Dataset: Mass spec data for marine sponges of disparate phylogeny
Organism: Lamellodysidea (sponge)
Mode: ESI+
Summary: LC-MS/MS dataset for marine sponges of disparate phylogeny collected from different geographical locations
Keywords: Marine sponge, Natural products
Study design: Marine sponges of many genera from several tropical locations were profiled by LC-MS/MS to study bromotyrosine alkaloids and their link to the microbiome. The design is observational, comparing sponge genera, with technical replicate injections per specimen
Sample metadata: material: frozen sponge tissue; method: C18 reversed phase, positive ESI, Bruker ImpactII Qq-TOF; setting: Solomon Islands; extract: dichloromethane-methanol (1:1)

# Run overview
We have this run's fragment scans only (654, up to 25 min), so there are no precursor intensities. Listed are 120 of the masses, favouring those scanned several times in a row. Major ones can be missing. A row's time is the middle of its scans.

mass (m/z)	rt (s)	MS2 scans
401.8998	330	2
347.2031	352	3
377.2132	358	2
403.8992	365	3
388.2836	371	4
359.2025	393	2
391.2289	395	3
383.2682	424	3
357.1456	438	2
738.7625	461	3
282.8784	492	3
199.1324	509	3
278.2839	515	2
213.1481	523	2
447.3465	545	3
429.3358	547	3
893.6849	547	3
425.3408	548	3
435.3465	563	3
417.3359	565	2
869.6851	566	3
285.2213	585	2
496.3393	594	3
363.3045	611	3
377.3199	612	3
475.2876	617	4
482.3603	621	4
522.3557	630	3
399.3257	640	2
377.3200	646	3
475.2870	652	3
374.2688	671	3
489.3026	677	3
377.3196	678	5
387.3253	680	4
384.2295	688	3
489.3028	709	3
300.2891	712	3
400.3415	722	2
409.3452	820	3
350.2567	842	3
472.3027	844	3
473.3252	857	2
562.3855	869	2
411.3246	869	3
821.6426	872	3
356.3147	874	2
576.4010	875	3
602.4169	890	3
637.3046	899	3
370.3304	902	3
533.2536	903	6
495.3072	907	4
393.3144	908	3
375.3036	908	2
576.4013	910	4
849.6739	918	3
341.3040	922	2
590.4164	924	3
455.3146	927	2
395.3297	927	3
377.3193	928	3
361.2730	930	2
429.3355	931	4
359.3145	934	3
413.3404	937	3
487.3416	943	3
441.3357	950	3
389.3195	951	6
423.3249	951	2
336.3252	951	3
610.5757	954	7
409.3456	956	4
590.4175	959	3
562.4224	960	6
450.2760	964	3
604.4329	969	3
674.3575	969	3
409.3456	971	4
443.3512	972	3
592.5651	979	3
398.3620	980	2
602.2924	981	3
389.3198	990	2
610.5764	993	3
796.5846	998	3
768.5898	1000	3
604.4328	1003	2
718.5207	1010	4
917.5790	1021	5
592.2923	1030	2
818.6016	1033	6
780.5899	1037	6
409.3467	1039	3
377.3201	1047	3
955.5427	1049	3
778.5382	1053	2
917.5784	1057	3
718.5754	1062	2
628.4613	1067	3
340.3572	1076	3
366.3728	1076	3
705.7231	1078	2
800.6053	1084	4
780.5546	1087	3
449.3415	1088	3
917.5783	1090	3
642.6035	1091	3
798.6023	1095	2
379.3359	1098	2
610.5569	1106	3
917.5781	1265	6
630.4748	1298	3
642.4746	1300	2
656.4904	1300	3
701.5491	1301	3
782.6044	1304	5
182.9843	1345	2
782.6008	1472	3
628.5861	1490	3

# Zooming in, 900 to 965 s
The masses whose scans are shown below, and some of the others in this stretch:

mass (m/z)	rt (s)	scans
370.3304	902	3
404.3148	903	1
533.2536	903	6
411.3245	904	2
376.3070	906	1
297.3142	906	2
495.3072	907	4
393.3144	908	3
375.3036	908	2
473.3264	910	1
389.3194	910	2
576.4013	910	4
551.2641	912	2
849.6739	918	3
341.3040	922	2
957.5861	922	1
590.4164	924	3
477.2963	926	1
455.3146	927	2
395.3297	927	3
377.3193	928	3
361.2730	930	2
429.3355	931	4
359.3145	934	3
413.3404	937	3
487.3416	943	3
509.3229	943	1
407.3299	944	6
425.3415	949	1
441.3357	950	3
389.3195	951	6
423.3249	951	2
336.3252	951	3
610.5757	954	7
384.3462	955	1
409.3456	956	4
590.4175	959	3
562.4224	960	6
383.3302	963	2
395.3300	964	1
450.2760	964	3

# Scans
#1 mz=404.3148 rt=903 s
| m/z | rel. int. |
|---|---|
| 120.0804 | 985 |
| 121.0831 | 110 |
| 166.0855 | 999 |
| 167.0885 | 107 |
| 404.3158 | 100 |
[M+H]+ of C25H41NO3; probably Phe-C16:0, CCCCCCCCCCCCCCCC(=O)NC(Cc1ccccc1)C(=O)O or a near isomer. Likely class: Carboxylic acids and derivatives.
Peak formulas, by exact mass:
m/z 404.3158 C25H42NO3+ precursor
m/z 166.0855 C9H12NO2+
m/z 120.0804 C8H10N+

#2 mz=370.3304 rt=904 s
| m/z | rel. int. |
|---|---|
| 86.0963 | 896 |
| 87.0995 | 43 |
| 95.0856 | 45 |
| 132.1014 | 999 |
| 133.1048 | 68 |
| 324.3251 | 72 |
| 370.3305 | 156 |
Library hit: Leu-C16:0; C22H43NO3; [M+H]+; CCCCCCCCCCCCCCCC(=O)NC(CC(C)C)C(=O)O. Branching and double-bond position are not determined by this spectrum.
Peak formulas, by exact mass:
m/z 370.3305 C22H44NO3+ precursor
m/z 132.1014 C6H14NO2+
m/z 95.0856 C7H11+
m/z 86.0963 C5H12N+

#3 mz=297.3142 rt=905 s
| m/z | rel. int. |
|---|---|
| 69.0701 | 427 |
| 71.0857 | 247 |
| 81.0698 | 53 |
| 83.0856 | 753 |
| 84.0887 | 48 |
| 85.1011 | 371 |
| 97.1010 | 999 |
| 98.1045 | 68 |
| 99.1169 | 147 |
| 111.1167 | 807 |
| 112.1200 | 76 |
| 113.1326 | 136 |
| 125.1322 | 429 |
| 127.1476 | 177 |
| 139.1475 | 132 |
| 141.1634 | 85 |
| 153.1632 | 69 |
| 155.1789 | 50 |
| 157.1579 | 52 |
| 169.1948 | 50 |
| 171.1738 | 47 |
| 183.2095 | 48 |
The ion is C20H41O+.
Peak formulas, by exact mass:
m/z 183.2095 C13H27+
m/z 171.1738 C11H23O+
m/z 169.1948 C12H25+
m/z 157.1579 C10H21O+
m/z 155.1789 C11H23+
m/z 153.1632 C11H21+
m/z 141.1634 C10H21+
m/z 139.1475 C10H19+
m/z 127.1476 C9H19+
m/z 125.1322 C9H17+
m/z 113.1326 C8H17+
m/z 111.1167 C8H15+
m/z 99.1169 C7H15+
m/z 97.1010 C7H13+
m/z 85.1011 C6H13+
m/z 83.0856 C6H11+
m/z 81.0698 C6H9+
m/z 71.0857 C5H11+
m/z 69.0701 C5H9+

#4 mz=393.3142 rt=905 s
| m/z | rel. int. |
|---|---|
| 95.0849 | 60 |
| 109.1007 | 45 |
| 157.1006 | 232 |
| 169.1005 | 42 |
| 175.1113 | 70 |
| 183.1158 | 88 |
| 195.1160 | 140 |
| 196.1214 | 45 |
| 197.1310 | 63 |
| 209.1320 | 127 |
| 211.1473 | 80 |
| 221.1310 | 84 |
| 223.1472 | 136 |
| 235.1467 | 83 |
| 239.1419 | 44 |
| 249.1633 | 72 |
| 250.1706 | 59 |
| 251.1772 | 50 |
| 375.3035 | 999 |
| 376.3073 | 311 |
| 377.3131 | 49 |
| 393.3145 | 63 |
Ion formula probably C28H41O+.
Peak formulas, by exact mass:
m/z 393.3145 C28H41O+ precursor
m/z 375.3035 C28H39+ loss of H2O
m/z 249.1633 C19H21+
m/z 239.1419 C17H19O+
m/z 235.1467 C18H19+
m/z 223.1472 C17H19+
m/z 211.1473 C16H19+
m/z 209.1320 C16H17+
m/z 195.1160 C15H15+
m/z 183.1158 C14H15+
m/z 175.1113 C12H15O+
m/z 169.1005 C13H13+
m/z 157.1006 C12H13+
m/z 109.1007 C8H13+
m/z 95.0849 C7H11+

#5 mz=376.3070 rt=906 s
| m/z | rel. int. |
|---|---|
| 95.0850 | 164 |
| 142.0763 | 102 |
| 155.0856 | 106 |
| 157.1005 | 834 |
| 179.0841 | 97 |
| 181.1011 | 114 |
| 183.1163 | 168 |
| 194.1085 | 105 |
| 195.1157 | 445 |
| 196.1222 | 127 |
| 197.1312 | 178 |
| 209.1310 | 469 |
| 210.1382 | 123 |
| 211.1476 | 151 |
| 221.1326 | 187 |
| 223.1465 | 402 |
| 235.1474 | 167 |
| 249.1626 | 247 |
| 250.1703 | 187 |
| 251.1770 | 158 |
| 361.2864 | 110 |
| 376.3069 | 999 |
Ion formula probably C28H39+. What was isolated is the M+1 isotope of that ion.

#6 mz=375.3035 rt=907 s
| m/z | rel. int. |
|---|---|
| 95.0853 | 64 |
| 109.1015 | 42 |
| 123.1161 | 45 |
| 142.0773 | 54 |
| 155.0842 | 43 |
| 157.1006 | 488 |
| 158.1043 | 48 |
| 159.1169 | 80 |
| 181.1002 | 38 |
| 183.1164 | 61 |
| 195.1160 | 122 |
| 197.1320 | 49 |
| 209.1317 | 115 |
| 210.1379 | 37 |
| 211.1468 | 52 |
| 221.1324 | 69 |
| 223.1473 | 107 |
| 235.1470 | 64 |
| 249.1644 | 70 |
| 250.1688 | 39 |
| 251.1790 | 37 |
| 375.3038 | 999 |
The ion is C28H39+.
Peak formulas, by exact mass:
m/z 375.3038 C28H39+ precursor
m/z 251.1790 C19H23+
m/z 249.1644 C19H21+
m/z 235.1470 C18H19+
m/z 223.1473 C17H19+
m/z 221.1324 C17H17+
m/z 211.1468 C16H19+
m/z 209.1317 C16H17+
m/z 197.1320 C15H17+
m/z 195.1160 C15H15+
m/z 183.1164 C14H15+
m/z 181.1002 C14H13+
m/z 159.1169 C12H15+
m/z 157.1006 C12H13+
m/z 142.0773 C11H10+•
m/z 123.1161 C9H15+
m/z 109.1015 C8H13+
m/z 95.0853 C7H11+

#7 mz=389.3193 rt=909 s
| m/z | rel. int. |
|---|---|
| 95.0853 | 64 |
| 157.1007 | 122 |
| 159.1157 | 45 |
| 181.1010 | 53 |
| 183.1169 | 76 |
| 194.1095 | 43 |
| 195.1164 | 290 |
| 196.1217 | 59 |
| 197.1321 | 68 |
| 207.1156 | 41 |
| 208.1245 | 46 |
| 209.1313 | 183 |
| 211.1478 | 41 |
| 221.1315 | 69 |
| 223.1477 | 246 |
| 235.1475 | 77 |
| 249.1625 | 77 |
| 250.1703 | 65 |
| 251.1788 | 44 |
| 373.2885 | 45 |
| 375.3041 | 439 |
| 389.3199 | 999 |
Ranked ion formulas (unconfirmed): C29H41+ 0.87. Assuming C29H41+: assigned ions: 375.3041 C28H39+, 373.2885 C28H37+, 251.1788 C19H23+, 249.1625 C19H21+, 235.1475 C18H19+, 223.1477 C17H19+, 221.1315 C17H17+, 211.1478 C16H19+, 209.1313 C16H17+, 207.1156 C16H15+, 197.1321 C15H17+, 195.1164 C15H15+, 183.1169 C14H15+, 181.1010 C14H13+, 159.1157 C12H15+, 157.1007 C12H13+, 95.0853 C7H11+. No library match.

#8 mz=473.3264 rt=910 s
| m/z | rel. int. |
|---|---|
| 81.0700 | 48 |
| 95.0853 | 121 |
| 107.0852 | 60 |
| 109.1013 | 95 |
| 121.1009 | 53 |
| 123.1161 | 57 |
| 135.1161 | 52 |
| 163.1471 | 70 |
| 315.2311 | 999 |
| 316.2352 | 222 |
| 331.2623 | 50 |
Ion formula probably C29H45O5+.
Peak formulas, by exact mass:
m/z 331.2623 C22H35O2+
m/z 315.2311 C21H31O2+
m/z 163.1471 C12H19+
m/z 135.1161 C10H15+
m/z 123.1161 C9H15+
m/z 121.1009 C9H13+
m/z 109.1013 C8H13+
m/z 107.0852 C8H11+
m/z 95.0853 C7H11+
m/z 81.0700 C6H9+

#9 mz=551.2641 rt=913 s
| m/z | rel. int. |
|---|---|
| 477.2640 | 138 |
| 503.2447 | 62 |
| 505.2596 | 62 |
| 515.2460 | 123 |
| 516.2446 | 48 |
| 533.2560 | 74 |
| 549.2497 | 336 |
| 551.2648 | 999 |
Ion formula probably C33H35N4O4+. This ion alone may not settle the call.
Peak formulas, by exact mass:
m/z 551.2648 C33H35N4O4+ precursor
m/z 533.2560 C33H33N4O3+ loss of H2O
m/z 515.2460 C33H31N4O2+ loss of 2 H2O
m/z 505.2596 C32H33N4O2+ loss of CH2O2
m/z 503.2447 C32H31N4O2+ loss of CH4O2
m/z 477.2640 C31H33N4O+ loss of C2H2O3

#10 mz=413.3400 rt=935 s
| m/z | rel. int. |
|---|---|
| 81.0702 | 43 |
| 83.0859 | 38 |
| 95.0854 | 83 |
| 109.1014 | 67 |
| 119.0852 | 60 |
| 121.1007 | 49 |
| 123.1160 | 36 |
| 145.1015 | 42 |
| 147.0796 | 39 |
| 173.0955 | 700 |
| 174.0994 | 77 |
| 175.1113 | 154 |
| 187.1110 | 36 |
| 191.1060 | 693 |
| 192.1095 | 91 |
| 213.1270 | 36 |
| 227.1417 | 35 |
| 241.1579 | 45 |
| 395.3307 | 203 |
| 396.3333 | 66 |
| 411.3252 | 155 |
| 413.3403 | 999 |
C28H45O2+; most likely C28H44O2 as [M+H]+. No structure assigned. Likely class: Steroids and steroid derivatives.
Peak formulas, by exact mass:
m/z 413.3403 C28H45O2+ precursor
m/z 395.3307 C28H43O+ loss of H2O
m/z 241.1579 C17H21O+
m/z 227.1417 C16H19O+
m/z 213.1270 C15H17O+
m/z 191.1060 C12H15O2+
m/z 187.1110 C13H15O+
m/z 175.1113 C12H15O+
m/z 173.0955 C12H13O+
m/z 147.0796 C10H11O+
m/z 145.1015 C11H13+
m/z 123.1160 C9H15+
m/z 121.1007 C9H13+
m/z 119.0852 C9H11+
m/z 109.1014 C8H13+
m/z 95.0854 C7H11+
m/z 83.0859 C6H11+
m/z 81.0702 C6H9+
Ranked candidates for C28H44O2 [M+H]+:
0.20 CC(C)C(C)CCC(C)C1CCC2C3=C(CCC21C)C1(C)CCC(O)CC1=CC3=O (in silico)
0.80 something else

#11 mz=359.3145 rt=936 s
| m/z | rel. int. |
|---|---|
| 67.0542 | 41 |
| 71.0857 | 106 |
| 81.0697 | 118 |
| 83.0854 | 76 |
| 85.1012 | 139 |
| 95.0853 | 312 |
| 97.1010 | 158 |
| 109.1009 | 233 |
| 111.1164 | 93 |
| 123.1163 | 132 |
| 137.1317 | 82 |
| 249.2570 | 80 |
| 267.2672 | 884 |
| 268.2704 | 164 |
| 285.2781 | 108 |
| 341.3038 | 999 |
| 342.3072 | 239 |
[M+H]+ of C21H42O4. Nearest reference: MG 18:0; the fit is partial. Branching and the place of the chain on the backbone are not determined.
Peak formulas, by exact mass:
m/z 341.3038 C21H41O3+ loss of H2O
m/z 285.2781 C18H37O2+ loss of C3H6O2
m/z 267.2672 C18H35O+ loss of C3H8O3
m/z 249.2570 C18H33+
m/z 137.1317 C10H17+
m/z 123.1163 C9H15+
m/z 111.1164 C8H15+
m/z 109.1009 C8H13+
m/z 97.1010 C7H13+
m/z 95.0853 C7H11+
m/z 85.1012 C6H13+
m/z 83.0854 C6H11+
m/z 81.0697 C6H9+
m/z 71.0857 C5H11+
m/z 67.0542 C5H7+

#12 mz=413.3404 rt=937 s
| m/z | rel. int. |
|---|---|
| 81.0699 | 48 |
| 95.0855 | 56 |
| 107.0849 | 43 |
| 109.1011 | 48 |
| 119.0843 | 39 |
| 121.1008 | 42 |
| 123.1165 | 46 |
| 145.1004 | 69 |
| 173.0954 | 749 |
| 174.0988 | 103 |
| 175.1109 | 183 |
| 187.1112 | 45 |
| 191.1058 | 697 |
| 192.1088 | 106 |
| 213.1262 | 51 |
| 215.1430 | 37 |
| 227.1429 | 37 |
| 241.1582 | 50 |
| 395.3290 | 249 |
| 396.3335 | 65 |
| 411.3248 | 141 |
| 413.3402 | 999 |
C28H45O2+; most likely C28H44O2 as [M+H]+. No structure assigned. Likely class: Steroids and steroid derivatives.
Peak formulas, by exact mass:
m/z 413.3402 C28H45O2+ precursor
m/z 395.3290 C28H43O+ loss of H2O
m/z 241.1582 C17H21O+
m/z 227.1429 C16H19O+
m/z 215.1430 C15H19O+
m/z 213.1262 C15H17O+
m/z 191.1058 C12H15O2+
m/z 187.1112 C13H15O+
m/z 175.1109 C12H15O+
m/z 173.0954 C12H13O+
m/z 145.1004 C11H13+
m/z 123.1165 C9H15+
m/z 121.1008 C9H13+
m/z 109.1011 C8H13+
m/z 107.0849 C8H11+
m/z 95.0855 C7H11+
m/z 81.0699 C6H9+
Ranked candidates for C28H44O2 [M+H]+:
0.20 CC(C)C(C)CCC(C)C1CCC2C3=C(CCC21C)C1(C)CCC(O)CC1=CC3=O (in silico)
0.80 something else

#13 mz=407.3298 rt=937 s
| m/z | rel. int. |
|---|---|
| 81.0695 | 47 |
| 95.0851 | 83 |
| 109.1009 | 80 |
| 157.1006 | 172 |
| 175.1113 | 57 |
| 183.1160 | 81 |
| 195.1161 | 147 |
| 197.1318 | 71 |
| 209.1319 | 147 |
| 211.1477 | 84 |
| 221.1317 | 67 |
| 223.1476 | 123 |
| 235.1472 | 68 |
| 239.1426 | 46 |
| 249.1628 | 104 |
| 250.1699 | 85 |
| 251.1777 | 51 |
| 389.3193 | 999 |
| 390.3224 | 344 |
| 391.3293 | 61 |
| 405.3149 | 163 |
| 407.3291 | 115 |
Ion formula probably C29H43O+. Likely class: Steroids and steroid derivatives.
Peak formulas, by exact mass:
m/z 407.3291 C29H43O+ precursor
m/z 389.3193 C29H41+ loss of H2O
m/z 249.1628 C19H21+
m/z 239.1426 C17H19O+
m/z 235.1472 C18H19+
m/z 223.1476 C17H19+
m/z 221.1317 C17H17+
m/z 211.1477 C16H19+
m/z 209.1319 C16H17+
m/z 197.1318 C15H17+
m/z 195.1161 C15H15+
m/z 183.1160 C14H15+
m/z 175.1113 C12H15O+
m/z 157.1006 C12H13+
m/z 109.1009 C8H13+
m/z 95.0851 C7H11+
m/z 81.0695 C6H9+

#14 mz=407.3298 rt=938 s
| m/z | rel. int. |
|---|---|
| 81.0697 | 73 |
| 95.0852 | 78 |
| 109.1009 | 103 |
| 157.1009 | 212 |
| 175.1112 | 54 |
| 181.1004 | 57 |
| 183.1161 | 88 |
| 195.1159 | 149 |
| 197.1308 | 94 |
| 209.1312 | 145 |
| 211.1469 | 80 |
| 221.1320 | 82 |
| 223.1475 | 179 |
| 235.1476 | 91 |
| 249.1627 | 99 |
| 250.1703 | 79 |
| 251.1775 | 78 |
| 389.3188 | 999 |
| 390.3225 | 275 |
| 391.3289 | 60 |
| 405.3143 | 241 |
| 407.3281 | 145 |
Ion formula probably C29H43O+. Likely class: Steroids and steroid derivatives.
Peak formulas, by exact mass:
m/z 407.3281 C29H43O+ precursor
m/z 389.3188 C29H41+ loss of H2O
m/z 249.1627 C19H21+
m/z 235.1476 C18H19+
m/z 223.1475 C17H19+
m/z 221.1320 C17H17+
m/z 211.1469 C16H19+
m/z 209.1312 C16H17+
m/z 195.1159 C15H15+
m/z 183.1161 C14H15+
m/z 181.1004 C14H13+
m/z 175.1112 C12H15O+
m/z 157.1009 C12H13+
m/z 109.1009 C8H13+
m/z 95.0852 C7H11+
m/z 81.0697 C6H9+

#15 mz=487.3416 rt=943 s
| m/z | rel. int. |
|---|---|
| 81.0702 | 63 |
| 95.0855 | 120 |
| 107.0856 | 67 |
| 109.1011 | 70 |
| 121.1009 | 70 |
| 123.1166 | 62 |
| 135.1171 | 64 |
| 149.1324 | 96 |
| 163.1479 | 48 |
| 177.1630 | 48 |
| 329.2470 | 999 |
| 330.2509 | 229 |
Ion formula probably C30H47O5+.
Peak formulas, by exact mass:
m/z 329.2470 C22H33O2+
m/z 177.1630 C13H21+
m/z 163.1479 C12H19+
m/z 149.1324 C11H17+
m/z 135.1171 C10H15+
m/z 123.1166 C9H15+
m/z 121.1009 C9H13+
m/z 109.1011 C8H13+
m/z 107.0856 C8H11+
m/z 95.0855 C7H11+
m/z 81.0702 C6H9+

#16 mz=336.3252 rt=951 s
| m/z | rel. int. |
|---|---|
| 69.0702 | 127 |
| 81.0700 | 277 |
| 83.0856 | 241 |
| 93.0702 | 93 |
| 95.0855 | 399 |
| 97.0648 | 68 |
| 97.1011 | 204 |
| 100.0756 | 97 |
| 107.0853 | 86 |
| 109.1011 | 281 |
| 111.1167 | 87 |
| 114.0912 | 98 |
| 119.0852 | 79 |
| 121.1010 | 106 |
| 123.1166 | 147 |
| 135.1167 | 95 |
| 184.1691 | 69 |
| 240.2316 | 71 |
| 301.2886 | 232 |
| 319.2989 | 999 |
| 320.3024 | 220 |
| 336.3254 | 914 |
The ion is C22H42NO+.
Peak formulas, by exact mass:
m/z 336.3254 C22H42NO+ precursor
m/z 319.2989 C22H39O+ loss of NH3
m/z 301.2886 C22H37+ loss of H2O + NH3
m/z 240.2316 C15H30NO+ loss of C7H12
m/z 184.1691 C11H22NO+
m/z 135.1167 C10H15+
m/z 123.1166 C9H15+
m/z 121.1010 C9H13+
m/z 119.0852 C9H11+
m/z 114.0912 C6H12NO+
m/z 111.1167 C8H15+
m/z 109.1011 C8H13+
m/z 107.0853 C8H11+
m/z 100.0756 C5H10NO+
m/z 97.1011 C7H13+
m/z 97.0648 C6H9O+
m/z 95.0855 C7H11+
m/z 93.0702 C7H9+
m/z 83.0856 C6H11+
m/z 81.0700 C6H9+
m/z 69.0702 C5H9+

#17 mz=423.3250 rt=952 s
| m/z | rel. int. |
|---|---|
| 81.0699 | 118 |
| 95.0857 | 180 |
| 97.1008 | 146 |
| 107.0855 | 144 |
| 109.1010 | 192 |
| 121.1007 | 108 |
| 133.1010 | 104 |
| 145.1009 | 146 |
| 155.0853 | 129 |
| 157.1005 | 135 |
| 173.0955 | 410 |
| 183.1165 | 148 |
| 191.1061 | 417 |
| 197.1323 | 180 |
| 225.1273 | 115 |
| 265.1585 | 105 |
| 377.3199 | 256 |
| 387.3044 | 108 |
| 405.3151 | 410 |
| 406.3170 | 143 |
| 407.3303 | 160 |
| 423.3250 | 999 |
The ion is C29H43O2+. Likely class: Steroids and steroid derivatives.
Peak formulas, by exact mass:
m/z 423.3250 C29H43O2+ precursor
m/z 405.3151 C29H41O+ loss of H2O
m/z 387.3044 C29H39+ loss of 2 H2O
m/z 377.3199 C28H41+ loss of CH2O2
m/z 265.1585 C19H21O+
m/z 225.1273 C16H17O+
m/z 197.1323 C15H17+
m/z 191.1061 C12H15O2+
m/z 183.1165 C14H15+
m/z 173.0955 C12H13O+
m/z 157.1005 C12H13+
m/z 155.0853 C12H11+
m/z 145.1009 C11H13+
m/z 133.1010 C10H13+
m/z 121.1007 C9H13+
m/z 109.1010 C8H13+
m/z 107.0855 C8H11+
m/z 97.1008 C7H13+
m/z 95.0857 C7H11+
m/z 81.0699 C6H9+

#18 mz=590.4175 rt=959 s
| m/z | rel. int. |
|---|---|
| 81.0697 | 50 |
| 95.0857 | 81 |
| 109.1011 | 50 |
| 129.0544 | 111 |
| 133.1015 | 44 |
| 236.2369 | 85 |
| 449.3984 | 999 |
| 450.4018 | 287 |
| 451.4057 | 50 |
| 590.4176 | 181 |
The ion is C31H61NO7P+.
Peak formulas, by exact mass:
m/z 590.4176 C31H61NO7P+ precursor
m/z 449.3984 C29H53O3+
m/z 236.2369 C16H30N+
m/z 133.1015 C10H13+
m/z 129.0544 C6H9O3+
m/z 109.1011 C8H13+
m/z 95.0857 C7H11+
m/z 81.0697 C6H9+

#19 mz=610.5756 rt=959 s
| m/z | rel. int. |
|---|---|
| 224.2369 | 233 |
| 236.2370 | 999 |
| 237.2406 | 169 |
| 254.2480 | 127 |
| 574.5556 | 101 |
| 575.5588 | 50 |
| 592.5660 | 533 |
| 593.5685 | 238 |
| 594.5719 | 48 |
Tentatively the lipid Cer 38:1;O3 (C38H75NO4, [M+H]+).
Peak formulas, by exact mass:
m/z 592.5660 C38H74NO3+ loss of H2O
m/z 574.5556 C38H72NO2+ loss of 2 H2O
m/z 254.2480 C16H32NO+
m/z 236.2370 C16H30N+
m/z 224.2369 C15H30N+

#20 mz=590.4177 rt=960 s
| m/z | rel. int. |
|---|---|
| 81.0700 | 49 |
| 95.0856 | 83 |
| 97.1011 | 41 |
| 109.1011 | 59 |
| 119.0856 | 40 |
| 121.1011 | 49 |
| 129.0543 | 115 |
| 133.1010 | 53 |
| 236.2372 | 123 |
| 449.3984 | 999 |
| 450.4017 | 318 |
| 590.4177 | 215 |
C31H61NO7P+; most likely C31H60NO7P as [M+H]+. No structure assigned.
Peak formulas, by exact mass:
m/z 590.4177 C31H61NO7P+ precursor
m/z 449.3984 C29H53O3+
m/z 236.2372 C16H30N+
m/z 133.1010 C10H13+
m/z 129.0543 C6H9O3+
m/z 121.1011 C9H13+
m/z 119.0856 C9H11+
m/z 109.1011 C8H13+
m/z 97.1011 C7H13+
m/z 95.0856 C7H11+
m/z 81.0700 C6H9+

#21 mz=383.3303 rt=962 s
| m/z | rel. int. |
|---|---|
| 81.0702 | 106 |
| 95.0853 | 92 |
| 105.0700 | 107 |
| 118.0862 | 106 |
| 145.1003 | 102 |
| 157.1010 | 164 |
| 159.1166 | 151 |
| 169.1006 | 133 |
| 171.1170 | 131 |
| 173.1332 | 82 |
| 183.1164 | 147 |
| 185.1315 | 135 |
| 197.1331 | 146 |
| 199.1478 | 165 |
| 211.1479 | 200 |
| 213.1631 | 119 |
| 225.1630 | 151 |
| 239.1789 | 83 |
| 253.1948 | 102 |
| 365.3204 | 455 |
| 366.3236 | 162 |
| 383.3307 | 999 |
The ion is C27H43O+. Likely class: Steroids and steroid derivatives.
Peak formulas, by exact mass:
m/z 383.3307 C27H43O+ precursor
m/z 365.3204 C27H41+ loss of H2O
m/z 253.1948 C19H25+
m/z 239.1789 C18H23+
m/z 225.1630 C17H21+
m/z 213.1631 C16H21+
m/z 211.1479 C16H19+
m/z 199.1478 C15H19+
m/z 197.1331 C15H17+
m/z 185.1315 C14H17+
m/z 183.1164 C14H15+
m/z 173.1332 C13H17+
m/z 171.1170 C13H15+
m/z 169.1006 C13H13+
m/z 159.1166 C12H15+
m/z 157.1010 C12H13+
m/z 145.1003 C11H13+
m/z 105.0700 C8H9+
m/z 95.0853 C7H11+
m/z 81.0702 C6H9+
Ranked candidates:
0.08 CC(C)CCCC(C)C1CC=C2C3=C(CCC21C)C1(C)CCC(O)CC1=CC3 as [M+H]+
0.06 CC(C)CCCC(C)C1CCC2C3C(O)C=C4CC(O)CCC4(C)C3CC(O)C12C as [M+H-2H2O]+
0.86 something else

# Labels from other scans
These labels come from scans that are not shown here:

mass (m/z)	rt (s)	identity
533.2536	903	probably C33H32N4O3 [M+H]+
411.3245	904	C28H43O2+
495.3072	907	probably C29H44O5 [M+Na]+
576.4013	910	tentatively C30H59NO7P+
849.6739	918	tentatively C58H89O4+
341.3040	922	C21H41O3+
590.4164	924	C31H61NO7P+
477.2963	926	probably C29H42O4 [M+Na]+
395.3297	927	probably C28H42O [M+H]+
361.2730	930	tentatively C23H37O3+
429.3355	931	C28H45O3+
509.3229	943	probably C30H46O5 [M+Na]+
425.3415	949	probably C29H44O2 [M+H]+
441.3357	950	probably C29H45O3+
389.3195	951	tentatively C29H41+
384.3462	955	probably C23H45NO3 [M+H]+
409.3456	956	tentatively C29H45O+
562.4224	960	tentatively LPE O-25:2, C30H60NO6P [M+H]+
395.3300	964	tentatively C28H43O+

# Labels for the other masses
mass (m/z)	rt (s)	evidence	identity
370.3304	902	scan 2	putatively Leu-C16:0 or an isomer, C22H43NO3 [M+H]+
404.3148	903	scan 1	likely Phe-C16:0 or an isomer, C25H41NO3 [M+H]+
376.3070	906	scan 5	perhaps an isotope peak of C28H39+
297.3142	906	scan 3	C20H41O+
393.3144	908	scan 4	tentatively C28H41O+
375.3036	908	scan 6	C28H39+
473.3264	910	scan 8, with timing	probably [M+H]+ of the molecule that gives 495.3072 (C29H44O5)
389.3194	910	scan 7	unknown
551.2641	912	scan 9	tentatively C33H35N4O4+
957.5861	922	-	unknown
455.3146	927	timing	probably [M+H]+ of the molecule that gives 477.2963 (C29H42O4)
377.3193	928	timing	probably [M+H-H2O]+ of the molecule that gives 395.3297 (C28H42O)
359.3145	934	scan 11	tentatively MG 18:0 or an isomer, C21H42O4 [M+H]+
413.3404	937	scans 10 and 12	probably C28H44O2 [M+H]+
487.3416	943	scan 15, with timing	probably [M+H]+ of the molecule that gives 509.3229 (C30H46O5)
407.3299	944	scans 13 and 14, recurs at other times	tentatively C29H43O+ (perhaps background, or a peak's tail)
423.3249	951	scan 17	C29H43O2+
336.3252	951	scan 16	C22H42NO+
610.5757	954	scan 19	tentatively Cer 38:1;O3, C38H75NO4 [M+H]+
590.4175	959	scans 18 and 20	probably C31H60NO7P [M+H]+
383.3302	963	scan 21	C27H43O+
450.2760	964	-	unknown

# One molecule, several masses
- At 907 s, 2 masses probably come from one molecule, C29H44O5: 495.3072 [M+Na]+ and 473.3264 [M+H]+.
- At 926 s, 2 masses probably come from one molecule, C29H42O4: 477.2963 [M+Na]+ and 455.3146 [M+H]+.
- At 927 s, 2 masses probably come from one molecule, C28H42O: 395.3297 [M+H]+ and 377.3193 [M+H-H2O]+.
- At 943 s, 2 masses probably come from one molecule, C30H46O5: 509.3229 [M+Na]+ and 487.3416 [M+H]+.